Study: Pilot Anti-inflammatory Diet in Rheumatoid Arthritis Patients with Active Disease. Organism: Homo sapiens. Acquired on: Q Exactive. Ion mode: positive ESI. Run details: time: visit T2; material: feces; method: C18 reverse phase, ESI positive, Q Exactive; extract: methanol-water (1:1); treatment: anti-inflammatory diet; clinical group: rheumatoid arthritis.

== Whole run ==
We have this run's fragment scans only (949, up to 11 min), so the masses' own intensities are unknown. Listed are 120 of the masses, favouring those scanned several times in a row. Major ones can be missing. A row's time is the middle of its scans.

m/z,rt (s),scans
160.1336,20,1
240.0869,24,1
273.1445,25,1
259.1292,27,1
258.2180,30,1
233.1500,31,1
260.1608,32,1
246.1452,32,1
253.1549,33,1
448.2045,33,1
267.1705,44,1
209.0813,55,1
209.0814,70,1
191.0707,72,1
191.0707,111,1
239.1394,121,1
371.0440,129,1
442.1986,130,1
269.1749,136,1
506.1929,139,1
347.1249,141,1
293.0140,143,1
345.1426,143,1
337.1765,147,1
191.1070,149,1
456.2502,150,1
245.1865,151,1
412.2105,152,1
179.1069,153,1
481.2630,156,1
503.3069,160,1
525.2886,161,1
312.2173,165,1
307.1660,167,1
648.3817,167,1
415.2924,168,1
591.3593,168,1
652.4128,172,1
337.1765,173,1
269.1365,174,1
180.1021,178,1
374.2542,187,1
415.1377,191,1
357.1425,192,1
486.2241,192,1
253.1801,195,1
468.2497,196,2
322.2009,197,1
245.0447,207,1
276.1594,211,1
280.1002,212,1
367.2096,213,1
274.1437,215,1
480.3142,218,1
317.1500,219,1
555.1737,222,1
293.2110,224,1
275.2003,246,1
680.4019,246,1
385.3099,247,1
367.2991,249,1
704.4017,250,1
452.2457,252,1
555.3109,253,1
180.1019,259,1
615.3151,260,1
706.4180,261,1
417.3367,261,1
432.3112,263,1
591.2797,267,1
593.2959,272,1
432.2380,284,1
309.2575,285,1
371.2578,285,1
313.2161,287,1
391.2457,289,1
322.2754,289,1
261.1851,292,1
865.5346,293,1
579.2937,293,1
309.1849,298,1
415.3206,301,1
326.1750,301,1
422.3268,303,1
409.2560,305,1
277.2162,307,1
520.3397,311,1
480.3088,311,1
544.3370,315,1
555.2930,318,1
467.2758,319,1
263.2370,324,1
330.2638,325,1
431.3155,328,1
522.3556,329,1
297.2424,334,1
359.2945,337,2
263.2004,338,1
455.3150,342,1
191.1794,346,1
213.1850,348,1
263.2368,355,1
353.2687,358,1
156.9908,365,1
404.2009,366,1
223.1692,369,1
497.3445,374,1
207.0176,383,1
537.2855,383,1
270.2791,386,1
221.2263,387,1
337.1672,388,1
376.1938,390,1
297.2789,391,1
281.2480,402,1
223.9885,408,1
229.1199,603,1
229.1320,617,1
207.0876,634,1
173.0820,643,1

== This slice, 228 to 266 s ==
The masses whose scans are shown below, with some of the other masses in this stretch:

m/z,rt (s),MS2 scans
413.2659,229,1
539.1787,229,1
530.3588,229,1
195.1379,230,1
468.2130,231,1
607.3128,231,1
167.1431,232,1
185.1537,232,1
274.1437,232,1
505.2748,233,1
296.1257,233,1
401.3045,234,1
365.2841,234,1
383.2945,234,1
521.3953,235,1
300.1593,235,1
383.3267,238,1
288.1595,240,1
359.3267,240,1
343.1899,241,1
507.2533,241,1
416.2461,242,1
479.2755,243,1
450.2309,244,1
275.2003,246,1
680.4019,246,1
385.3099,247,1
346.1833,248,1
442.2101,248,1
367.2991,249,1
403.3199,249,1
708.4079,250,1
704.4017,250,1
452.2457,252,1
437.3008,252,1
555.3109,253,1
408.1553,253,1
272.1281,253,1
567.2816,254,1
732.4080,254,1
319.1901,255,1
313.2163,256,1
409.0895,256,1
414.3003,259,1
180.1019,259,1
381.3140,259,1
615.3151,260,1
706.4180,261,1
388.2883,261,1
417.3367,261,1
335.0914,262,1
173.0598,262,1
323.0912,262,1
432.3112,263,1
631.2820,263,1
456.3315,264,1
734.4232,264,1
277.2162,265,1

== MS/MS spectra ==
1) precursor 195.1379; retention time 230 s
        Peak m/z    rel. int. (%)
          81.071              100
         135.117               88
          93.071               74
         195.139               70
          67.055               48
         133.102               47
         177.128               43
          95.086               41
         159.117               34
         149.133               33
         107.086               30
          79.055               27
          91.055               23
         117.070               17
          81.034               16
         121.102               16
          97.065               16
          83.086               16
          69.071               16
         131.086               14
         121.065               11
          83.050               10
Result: Composition C12H19O2+; not identified further.
Peak assignments: 195.139 C12H19O2+ (precursor); 177.128 C12H17O+ loss of H2O; 159.117 C12H15+ loss of 2 H2O; 149.133 C11H17+ loss of CH2O2; 135.117 C10H15+ loss of C2H4O2; 133.102 C10H13+ loss of C2H6O2; 131.086 C10H11+; 121.102 C9H13+ loss of C3H6O2; 121.065 C8H9O+ loss of C4H10O; 117.070 C9H9+; 107.086 C8H11+ loss of C4H8O2; 97.065 C6H9O+ loss of C6H10O; 95.086 C7H11+ loss of C5H8O2; 93.071 C7H9+ loss of C5H10O2; 91.055 C7H7+ loss of C5H12O2; 83.086 C6H11+ loss of C6H8O2; 83.050 C5H7O+ loss of C7H12O; 81.071 C6H9+ loss of C6H10O2; 81.034 C5H5O+ loss of C7H14O; 79.055 C6H7+ loss of C6H12O2; 69.071 C5H9+ loss of C7H10O2; 67.055 C5H7+ loss of C7H12O2

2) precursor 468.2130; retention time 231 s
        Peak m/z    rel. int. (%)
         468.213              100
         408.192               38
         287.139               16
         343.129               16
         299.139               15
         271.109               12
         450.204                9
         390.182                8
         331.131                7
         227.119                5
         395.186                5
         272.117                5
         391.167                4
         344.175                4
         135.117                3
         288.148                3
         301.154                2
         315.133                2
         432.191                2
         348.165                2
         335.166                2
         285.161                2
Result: Ion C25H30N3O6+, likely [M+H]+ of C25H29N3O6; structure open. Likely class: Tetrapyrroles and derivatives.
Possible structures for C25H29N3O6 [M+H]+ (probability): 0.10 CCC1=C(C)C(=Cc2[nH]c(C=C3NC(=O)C(C)=C3CCC(=O)O)c(CCC(=O)O)c2C)NC1=O (in silico); 0.03 CCC1=C(C)C(=O)NC1=Cc1[nH]c(C=C2NC(=O)C(C)=C2CCC(=O)O)c(CCC(=O)O)c1C (in silico); 0.87 other
Peak assignments: 468.213 C25H30N3O6+ (precursor); 450.204 C25H28N3O5+ loss of H2O; 408.192 C23H26N3O4+ loss of C2H4O2; 391.167 C23H23N2O4+ loss of C2H7NO2; 390.182 C23H24N3O3+ loss of C2H6O3; 343.129 C18H19N2O5+ loss of C7H11NO; 335.166 C22H23O3+ loss of C3H7N3O3; 331.131 C17H19N2O5+ loss of C8H11NO; 299.139 C17H19N2O3+ loss of C8H11NO3; 287.139 C16H19N2O3+ loss of C9H11NO3; 285.161 C17H21N2O2+ loss of C8H9NO4; 272.117 C15H16N2O3+•; 271.109 C15H15N2O3+ loss of C10H15NO3; 227.119 C14H15N2O+; 135.117 C10H15+

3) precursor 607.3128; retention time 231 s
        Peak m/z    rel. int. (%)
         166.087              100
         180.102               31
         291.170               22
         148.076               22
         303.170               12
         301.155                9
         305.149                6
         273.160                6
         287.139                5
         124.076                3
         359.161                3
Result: Ion C33H43N4O7+, likely [M+H]+ of C33H42N4O7; structure open. Likely class: Tetrapyrroles and derivatives.
Peak assignments: 305.149 C16H21N2O4+; 301.155 C17H21N2O3+; 291.170 C16H23N2O3+; 287.139 C16H19N2O3+; 180.102 C10H14NO2+; 166.087 C9H12NO2+; 148.076 C9H10NO+

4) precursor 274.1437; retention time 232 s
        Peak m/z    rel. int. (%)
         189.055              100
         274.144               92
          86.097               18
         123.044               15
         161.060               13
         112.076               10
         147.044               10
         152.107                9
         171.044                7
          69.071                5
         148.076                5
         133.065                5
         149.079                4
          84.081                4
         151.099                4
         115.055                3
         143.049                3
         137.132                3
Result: [M+H]+ of C16H19NO3; best candidate, uncertain: O=C(C=CC=Cc1ccc(O)c(O)c1)N1CCCCC1.
Possible structures for C16H19NO3 [M+H]+ (probability): 0.66 O=C(C=CC=Cc1ccc(O)c(O)c1)N1CCCCC1; 0.34 other
Peak assignments: 274.144 C16H20NO3+ (precursor); 189.055 C11H9O3+ loss of C5H11N; 171.044 C11H7O2+ loss of C5H13NO; 161.060 C10H9O2+ loss of C6H11NO; 152.107 C9H14NO+ loss of C7H6O2; 148.076 C9H10NO+ loss of C7H10O2; 147.044 C9H7O2+ loss of C7H13NO; 133.065 C9H9O+ loss of C7H11NO2; 123.044 C7H7O2+ loss of C9H13NO; 112.076 C6H10NO+ loss of C10H10O2; 86.097 C5H12N+ loss of C11H8O3; 84.081 C5H10N+ loss of C11H10O3; 69.071 C5H9+

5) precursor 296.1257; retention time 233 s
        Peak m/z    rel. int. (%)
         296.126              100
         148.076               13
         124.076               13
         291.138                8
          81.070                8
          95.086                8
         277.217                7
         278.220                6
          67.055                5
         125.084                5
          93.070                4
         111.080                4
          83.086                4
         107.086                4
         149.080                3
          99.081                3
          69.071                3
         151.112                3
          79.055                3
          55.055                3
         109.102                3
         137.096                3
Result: Appears at about the same time as scan 4, and the two masses fit one molecule, C16H19NO3, as [M+H]+ there and [M+Na]+ here. That would make the ion C16H19NNaO3+.
Peak assignments: 296.126 C16H19NNaO3+ (precursor); 151.112 C10H15O+ loss of C6H4NNaO2; 148.076 C9H10NO+ loss of C7H9NaO2; 137.096 C9H13O+ loss of C7H6NNaO2; 124.076 C7H10NO+ loss of C9H9NaO2; 111.080 C7H11O+ loss of C9H8NNaO2; 109.102 C8H13+ loss of C8H6NNaO3; 107.086 C8H11+ loss of C8H8NNaO3; 99.081 C6H11O+ loss of C10H8NNaO2; 95.086 C7H11+; 93.070 C7H9+; 83.086 C6H11+; 81.070 C6H9+; 79.055 C6H7+; 69.071 C5H9+; 67.055 C5H7+; 55.055 C4H7+

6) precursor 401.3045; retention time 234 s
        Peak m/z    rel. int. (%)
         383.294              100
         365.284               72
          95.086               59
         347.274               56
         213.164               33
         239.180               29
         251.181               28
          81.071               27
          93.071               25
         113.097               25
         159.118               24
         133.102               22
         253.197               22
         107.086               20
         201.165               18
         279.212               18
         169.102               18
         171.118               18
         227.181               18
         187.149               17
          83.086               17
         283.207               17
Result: Level 3: related to the [M+H-2H2O]+ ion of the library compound, CC(CCC(O)CCO)C1CCC2C3C(O)CC4CC(O)CCC4(C)C3CC(O)C12C, with -H2 (-2.0157 Da). (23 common, 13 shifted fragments) Ion formula C26H41O3+. The link is tentative.
Peak assignments: 383.294 C26H39O2+ loss of H2O; 365.284 C26H37O+ loss of 2 H2O; 347.274 C26H35+ loss of 3 H2O; 253.197 C19H25+ loss of C7H16O3; 239.180 C18H23+ loss of C8H18O3; 227.181 C17H23+ loss of C9H18O3; 213.164 C16H21+ loss of C10H20O3; 201.165 C15H21+; 187.149 C14H19+; 171.118 C13H15+; 169.102 C13H13+; 159.118 C12H15+; 133.102 C10H13+; 107.086 C8H11+; 95.086 C7H11+; 93.071 C7H9+

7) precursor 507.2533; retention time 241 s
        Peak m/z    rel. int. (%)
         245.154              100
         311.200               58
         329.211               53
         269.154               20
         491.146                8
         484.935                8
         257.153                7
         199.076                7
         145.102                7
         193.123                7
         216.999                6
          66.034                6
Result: By mass alone: 145.102 C11H13+, 66.034 C4H4N+.

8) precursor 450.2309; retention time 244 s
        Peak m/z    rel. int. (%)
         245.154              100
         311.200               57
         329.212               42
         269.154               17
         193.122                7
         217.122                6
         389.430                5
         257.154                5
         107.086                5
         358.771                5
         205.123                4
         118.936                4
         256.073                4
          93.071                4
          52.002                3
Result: Ranked ion formulas (unconfirmed): C24H36NO5S+, score 0.51; C26H33N3O2P+, score 0.14. Under C24H36NO5S+: assigned ions: 329.212 C21H29O3+, 311.200 C21H27O2+, 269.154 C18H21O2+, 257.154 C17H21O2+, 245.154 C16H21O2+, 205.123 C13H17O2+, 193.122 C12H17O2+, 107.086 C8H11+.

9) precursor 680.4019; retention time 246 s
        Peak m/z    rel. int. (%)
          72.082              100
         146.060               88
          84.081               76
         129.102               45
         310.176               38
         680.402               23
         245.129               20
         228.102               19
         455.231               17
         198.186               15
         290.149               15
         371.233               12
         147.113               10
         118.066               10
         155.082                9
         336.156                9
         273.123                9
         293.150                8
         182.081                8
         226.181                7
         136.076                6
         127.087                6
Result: By mass alone: 155.082 C7H11N2O2+, 147.113 C6H15N2O2+, 136.076 C8H10NO+, 129.102 C6H13N2O+, 118.066 C8H8N+, 84.081 C5H10N+, 72.082 C4H10N+.

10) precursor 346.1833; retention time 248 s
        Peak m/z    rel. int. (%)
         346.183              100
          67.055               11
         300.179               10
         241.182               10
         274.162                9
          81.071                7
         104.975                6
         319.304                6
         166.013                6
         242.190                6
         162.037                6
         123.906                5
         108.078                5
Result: Ion formula probably C20H28NO2S+. Another ion of the same compound would help confirm this.

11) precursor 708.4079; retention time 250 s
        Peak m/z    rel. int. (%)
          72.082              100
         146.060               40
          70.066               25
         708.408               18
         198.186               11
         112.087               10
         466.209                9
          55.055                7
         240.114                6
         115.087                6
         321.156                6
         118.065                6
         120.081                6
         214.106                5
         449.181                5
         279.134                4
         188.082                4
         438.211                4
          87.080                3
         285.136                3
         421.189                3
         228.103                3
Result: By mass alone: 120.081 C8H10N+, 118.065 C8H8N+, 115.087 C5H11N2O+, 112.087 C5H10N3+, 72.082 C4H10N+, 70.066 C4H8N+, 55.055 C4H7+.

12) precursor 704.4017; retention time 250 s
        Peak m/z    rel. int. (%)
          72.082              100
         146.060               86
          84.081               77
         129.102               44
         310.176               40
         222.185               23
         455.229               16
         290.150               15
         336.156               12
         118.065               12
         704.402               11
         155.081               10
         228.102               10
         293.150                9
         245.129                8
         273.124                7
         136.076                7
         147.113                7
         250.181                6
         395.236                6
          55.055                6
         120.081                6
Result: Ion formula probably C39H54N5O7+.
Peak assignments: 704.402 C39H54N5O7+ (precursor); 455.229 C24H31N4O5+; 395.236 C24H31N2O3+; 336.156 C16H22N3O5+; 310.176 C15H24N3O4+; 293.150 C15H21N2O4+; 290.150 C15H20N3O3+; 273.124 C15H17N2O3+; 250.181 C15H24NO2+; 245.129 C14H17N2O2+; 228.102 C14H14NO2+; 222.185 C14H24NO+; 155.081 C7H11N2O2+; 147.113 C6H15N2O2+; 146.060 C9H8NO+; 136.076 C8H10NO+; 129.102 C6H13N2O+; 120.081 C8H10N+; 118.065 C8H8N+; 84.081 C5H10N+; 72.082 C4H10N+; 55.055 C4H7+

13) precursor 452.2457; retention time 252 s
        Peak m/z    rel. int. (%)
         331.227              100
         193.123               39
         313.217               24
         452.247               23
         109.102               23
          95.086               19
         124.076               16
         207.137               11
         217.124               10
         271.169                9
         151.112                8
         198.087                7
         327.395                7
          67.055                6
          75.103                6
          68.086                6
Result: Ranked ion formulas (unconfirmed): C26H35N3O2P+, score 0.09. By mass alone: 124.076 C7H10NO+, 109.102 C8H13+, 95.086 C7H11+, 67.055 C5H7+.

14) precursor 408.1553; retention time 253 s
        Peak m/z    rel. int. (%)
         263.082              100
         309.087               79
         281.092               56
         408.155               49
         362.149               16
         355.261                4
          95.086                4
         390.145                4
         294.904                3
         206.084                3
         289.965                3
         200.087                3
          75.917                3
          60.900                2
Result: Ion C22H22N3O5+, likely [M+H]+ of C22H21N3O5; structure open.
Possible structures for C22H21N3O5 [M+H]+ (probability): 0.23 CC(C)C(NC(=O)c1cc2c([nH]c3ccccc32)c(-c2ccc(CO)o2)n1)C(=O)O (in silico); 0.77 other
Peak assignments: 408.155 C22H22N3O5+ (precursor); 309.087 C17H13N2O4+ loss of C5H9NO; 281.092 C16H13N2O3+ loss of C6H9NO2; 263.082 C16H11N2O2+ loss of C6H11NO3

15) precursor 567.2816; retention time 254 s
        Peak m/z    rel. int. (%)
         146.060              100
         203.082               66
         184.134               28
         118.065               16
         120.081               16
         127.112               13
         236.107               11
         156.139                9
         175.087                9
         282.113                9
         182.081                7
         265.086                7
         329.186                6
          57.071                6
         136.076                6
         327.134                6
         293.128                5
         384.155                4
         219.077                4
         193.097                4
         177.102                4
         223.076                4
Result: Ion formula probably C30H39N4O7+.
Peak assignments: 384.155 C20H22N3O5+ loss of C10H17NO2; 329.186 C19H25N2O3+; 327.134 C18H19N2O4+; 293.128 C18H17N2O2+; 282.113 C17H16NO3+; 265.086 C17H13O3+; 236.107 C16H14NO+; 219.077 C11H11N2O3+; 203.082 C11H11N2O2+; 193.097 C10H13N2O2+; 184.134 C10H18NO2+; 182.081 C9H12NO3+; 177.102 C10H13N2O+; 175.087 C10H11N2O+; 156.139 C9H18NO+; 146.060 C9H8NO+; 136.076 C8H10NO+; 127.112 C8H15O+; 120.081 C8H10N+; 118.065 C8H8N+; 57.071 C4H9+

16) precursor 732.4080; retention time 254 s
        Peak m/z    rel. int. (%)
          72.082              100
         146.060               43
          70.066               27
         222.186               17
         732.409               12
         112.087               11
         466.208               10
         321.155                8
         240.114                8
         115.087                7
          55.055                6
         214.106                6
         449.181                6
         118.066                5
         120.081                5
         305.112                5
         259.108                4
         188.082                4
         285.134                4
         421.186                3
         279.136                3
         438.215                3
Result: By mass alone: 115.087 C5H11N2O+, 112.087 C5H10N3+, 72.082 C4H10N+, 70.066 C4H8N+, 55.055 C4H7+.

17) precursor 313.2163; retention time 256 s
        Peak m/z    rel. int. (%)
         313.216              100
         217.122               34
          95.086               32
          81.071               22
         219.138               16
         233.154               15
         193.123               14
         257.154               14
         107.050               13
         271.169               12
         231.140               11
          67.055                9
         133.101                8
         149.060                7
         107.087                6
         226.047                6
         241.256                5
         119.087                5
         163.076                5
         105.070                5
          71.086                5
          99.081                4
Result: Composition C21H29O2+; not identified further.
Peak assignments: 313.216 C21H29O2+ (precursor); 257.154 C17H21O2+ loss of C4H8; 233.154 C15H21O2+ loss of C6H8; 231.140 C15H19O2+ loss of C6H10; 219.138 C14H19O2+ loss of C7H10; 217.122 C14H17O2+ loss of C7H12; 193.123 C12H17O2+ loss of C9H12; 163.076 C10H11O2+ loss of C11H18; 149.060 C9H9O2+ loss of C12H20; 133.101 C10H13+ loss of C11H16O2; 107.087 C8H11+; 107.050 C7H7O+; 105.070 C8H9+; 99.081 C6H11O+; 95.086 C7H11+; 81.071 C6H9+; 71.086 C5H11+; 67.055 C5H7+

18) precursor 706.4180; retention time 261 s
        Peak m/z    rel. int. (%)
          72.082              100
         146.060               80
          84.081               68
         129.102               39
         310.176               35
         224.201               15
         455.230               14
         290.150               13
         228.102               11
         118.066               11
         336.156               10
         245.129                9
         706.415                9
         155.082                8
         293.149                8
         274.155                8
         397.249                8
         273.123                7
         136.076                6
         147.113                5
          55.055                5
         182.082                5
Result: By mass alone: 147.113 C6H15N2O2+, 136.076 C8H10NO+, 129.102 C6H13N2O+, 118.066 C8H8N+, 84.081 C5H10N+, 72.082 C4H10N+.

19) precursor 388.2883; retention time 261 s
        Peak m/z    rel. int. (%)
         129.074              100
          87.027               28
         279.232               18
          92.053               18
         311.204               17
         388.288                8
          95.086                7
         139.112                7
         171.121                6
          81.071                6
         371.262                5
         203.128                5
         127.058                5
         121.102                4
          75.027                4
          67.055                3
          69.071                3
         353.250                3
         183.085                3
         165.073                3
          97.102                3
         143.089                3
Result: Ranked ion formulas (unconfirmed): C21H42NO3S+, score 0.89. The first would be C21H41NO3S as [M+H]+. Under C21H42NO3S+: fragment formulas: 371.262 C21H39O3S+, 311.204 C18H31O2S+, 279.232 C18H31O2+, 171.121 C10H19S+, 139.112 C9H15O+, 129.074 C7H13S+, 127.058 C7H11S+, 121.102 C9H13+, 95.086 C7H11+, 92.053 C3H10NS+, 87.027 C4H7S+, 81.071 C6H9+.

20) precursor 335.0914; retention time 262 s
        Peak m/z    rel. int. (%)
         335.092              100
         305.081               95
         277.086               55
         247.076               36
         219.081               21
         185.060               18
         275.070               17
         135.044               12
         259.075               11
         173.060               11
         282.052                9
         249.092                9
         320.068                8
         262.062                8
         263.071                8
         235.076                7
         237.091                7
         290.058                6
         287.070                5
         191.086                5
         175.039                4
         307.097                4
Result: Composition C20H15O5+; not identified further.
Possible structures (probability): 0.18 4-Hydroxysesamin, OC1OC(c2ccc3c(c2)OCO3)C2COC(c3ccc4c(c3)OCO4)C12 as [M+H-2H2O]+; 0.06 c1cc2c(cc1C1OCC3=C1COC3c1ccc3c(c1)OCO3)OCO2 as [M+H-H2O]+; 0.04 OC1OCC(=Cc2ccc3c(c2)OCO3)C1=Cc1ccc2c(c1)OCO2 as [M+H-H2O]+ (in silico); 0.72 other
Peak assignments: 335.092 C20H15O5+ (precursor); 307.097 C19H15O4+ loss of CO; 305.081 C19H13O4+ loss of CH2O; 277.086 C18H13O3+ loss of C2H2O2; 275.070 C18H11O3+ loss of C2H4O2; 263.071 C17H11O3+ loss of C3H4O2; 259.075 C18H11O2+ loss of C2H4O3; 249.092 C17H13O2+ loss of C3H2O3; 247.076 C17H11O2+ loss of C3H4O3; 237.091 C16H13O2+ loss of C4H2O3; 235.076 C16H11O2+ loss of C4H4O3; 219.081 C16H11O+ loss of C4H4O4; 191.086 C15H11+ loss of C5H4O5; 185.060 C12H9O2+ loss of C8H6O3; 175.039 C10H7O3+ loss of C10H8O2; 173.060 C11H9O2+ loss of C9H6O3; 135.044 C8H7O2+

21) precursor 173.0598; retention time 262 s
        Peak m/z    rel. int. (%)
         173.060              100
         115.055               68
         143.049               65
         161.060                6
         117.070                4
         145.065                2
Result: Composition C11H9O2+; not identified further.
Peak assignments: 173.060 C11H9O2+ (precursor); 143.049 C10H7O+ loss of CH2O; 117.070 C9H9+ loss of C2O2; 115.055 C9H7+ loss of C2H2O2

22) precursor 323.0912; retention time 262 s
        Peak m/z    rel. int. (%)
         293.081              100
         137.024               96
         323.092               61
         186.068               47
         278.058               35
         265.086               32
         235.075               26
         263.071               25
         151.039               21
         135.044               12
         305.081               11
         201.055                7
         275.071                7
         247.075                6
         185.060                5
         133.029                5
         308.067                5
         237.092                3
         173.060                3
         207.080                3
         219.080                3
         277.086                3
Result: Composition C19H15O5+; not identified further.
Possible structures for C19H14O5 [M+H]+ (probability): 0.09 Cc1c(-c2ccc3cc4c(cc3c2O)OCO4)ccc2c1OCO2; 0.07 Cc1cc(-c2cc3c(cc2O)OCO3)c2cc3c(cc2c1)OCO3 (in silico); 0.84 other
Peak assignments: 323.092 C19H15O5+ (precursor); 305.081 C19H13O4+ loss of H2O; 293.081 C18H13O4+ loss of CH2O; 278.058 C17H10O4+•; 275.071 C18H11O3+ loss of CH4O2; 265.086 C17H13O3+ loss of C2H2O2; 263.071 C17H11O3+ loss of C2H4O2; 247.075 C17H11O2+ loss of C2H4O3; 235.075 C16H11O2+ loss of C3H4O3; 201.055 C12H9O3+ loss of C7H6O2; 186.068 C12H10O2+•; 185.060 C12H9O2+ loss of C7H6O3; 151.039 C8H7O3+ loss of C11H8O2; 137.024 C7H5O3+ loss of C12H10O2; 135.044 C8H7O2+ loss of C11H8O3; 133.029 C8H5O2+ loss of C11H10O3

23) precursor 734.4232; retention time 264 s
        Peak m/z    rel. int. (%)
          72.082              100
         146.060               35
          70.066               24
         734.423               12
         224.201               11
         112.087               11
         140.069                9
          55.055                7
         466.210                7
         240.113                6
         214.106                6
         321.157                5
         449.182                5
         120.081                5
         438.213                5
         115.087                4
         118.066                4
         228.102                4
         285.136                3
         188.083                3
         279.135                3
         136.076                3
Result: By mass alone: 112.087 C5H10N3+, 72.082 C4H10N+, 70.066 C4H8N+.

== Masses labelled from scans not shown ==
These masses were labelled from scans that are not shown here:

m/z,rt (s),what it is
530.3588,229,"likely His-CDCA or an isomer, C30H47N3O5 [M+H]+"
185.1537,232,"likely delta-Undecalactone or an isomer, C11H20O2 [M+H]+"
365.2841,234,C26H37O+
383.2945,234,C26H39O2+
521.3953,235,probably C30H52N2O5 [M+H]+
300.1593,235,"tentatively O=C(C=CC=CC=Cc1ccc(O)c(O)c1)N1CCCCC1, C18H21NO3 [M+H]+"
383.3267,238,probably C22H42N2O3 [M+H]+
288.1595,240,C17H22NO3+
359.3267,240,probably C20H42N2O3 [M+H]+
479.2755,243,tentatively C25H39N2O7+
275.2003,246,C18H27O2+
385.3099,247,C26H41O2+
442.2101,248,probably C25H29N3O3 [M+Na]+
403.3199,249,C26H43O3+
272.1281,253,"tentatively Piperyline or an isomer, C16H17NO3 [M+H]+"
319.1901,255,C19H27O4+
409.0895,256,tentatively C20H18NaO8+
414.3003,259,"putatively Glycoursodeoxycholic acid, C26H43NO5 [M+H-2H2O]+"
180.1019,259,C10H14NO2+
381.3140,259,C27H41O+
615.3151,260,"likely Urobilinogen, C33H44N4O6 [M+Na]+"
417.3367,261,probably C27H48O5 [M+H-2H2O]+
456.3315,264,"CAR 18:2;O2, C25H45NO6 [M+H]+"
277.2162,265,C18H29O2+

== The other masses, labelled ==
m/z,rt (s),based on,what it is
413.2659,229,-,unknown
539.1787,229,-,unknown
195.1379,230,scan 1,C12H19O2+
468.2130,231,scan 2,probably C25H29N3O6 [M+H]+
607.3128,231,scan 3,probably C33H42N4O7 [M+H]+
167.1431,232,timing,probably [M+H-H2O]+ of the molecule that gives 185.1537 (likely delta-Undecalactone or an isomer)
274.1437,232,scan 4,"tentatively O=C(C=CC=Cc1ccc(O)c(O)c1)N1CCCCC1, C16H19NO3 [M+H]+"
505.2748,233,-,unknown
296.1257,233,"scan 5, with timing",probably [M+Na]+ of the molecule that gives 274.1437 (tentatively O=C(C=CC=Cc1ccc(O)c(O)c1)N1CCCCC1)
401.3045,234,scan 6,C26H41O3+
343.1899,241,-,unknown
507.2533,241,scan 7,unknown
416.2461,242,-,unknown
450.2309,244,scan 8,unknown
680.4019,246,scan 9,unknown
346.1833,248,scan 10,tentatively C20H28NO2S+
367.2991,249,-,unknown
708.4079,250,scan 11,unknown
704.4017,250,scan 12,tentatively C39H54N5O7+
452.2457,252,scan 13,unknown
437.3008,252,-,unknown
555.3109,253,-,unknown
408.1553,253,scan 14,probably C22H21N3O5 [M+H]+
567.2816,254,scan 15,tentatively C30H39N4O7+
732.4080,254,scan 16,unknown
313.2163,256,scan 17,C21H29O2+
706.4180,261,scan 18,unknown
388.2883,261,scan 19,unknown
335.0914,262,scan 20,C20H15O5+
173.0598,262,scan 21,C11H9O2+
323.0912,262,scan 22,C19H15O5+
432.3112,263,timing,probably [M+H-H2O]+ of the molecule that gives 414.3003 (putatively Glycoursodeoxycholic acid)
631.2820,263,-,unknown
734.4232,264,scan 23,unknown

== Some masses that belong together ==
- At 232 s, 2 masses probably come from one molecule, likely delta-Undecalactone or an isomer (C11H20O2): 185.1537 [M+H]+ and 167.1431 [M+H-H2O]+.
- At 232 s, 2 masses probably come from one molecule, tentatively O=C(C=CC=Cc1ccc(O)c(O)c1)N1CCCCC1 (C16H19NO3): 274.1437 [M+H]+ and 296.1257 [M+Na]+.
- At 259 s, 2 masses probably come from one molecule, putatively Glycoursodeoxycholic acid (C26H43NO5): 414.3003 [M+H-2H2O]+ and 432.3112 [M+H-H2O]+.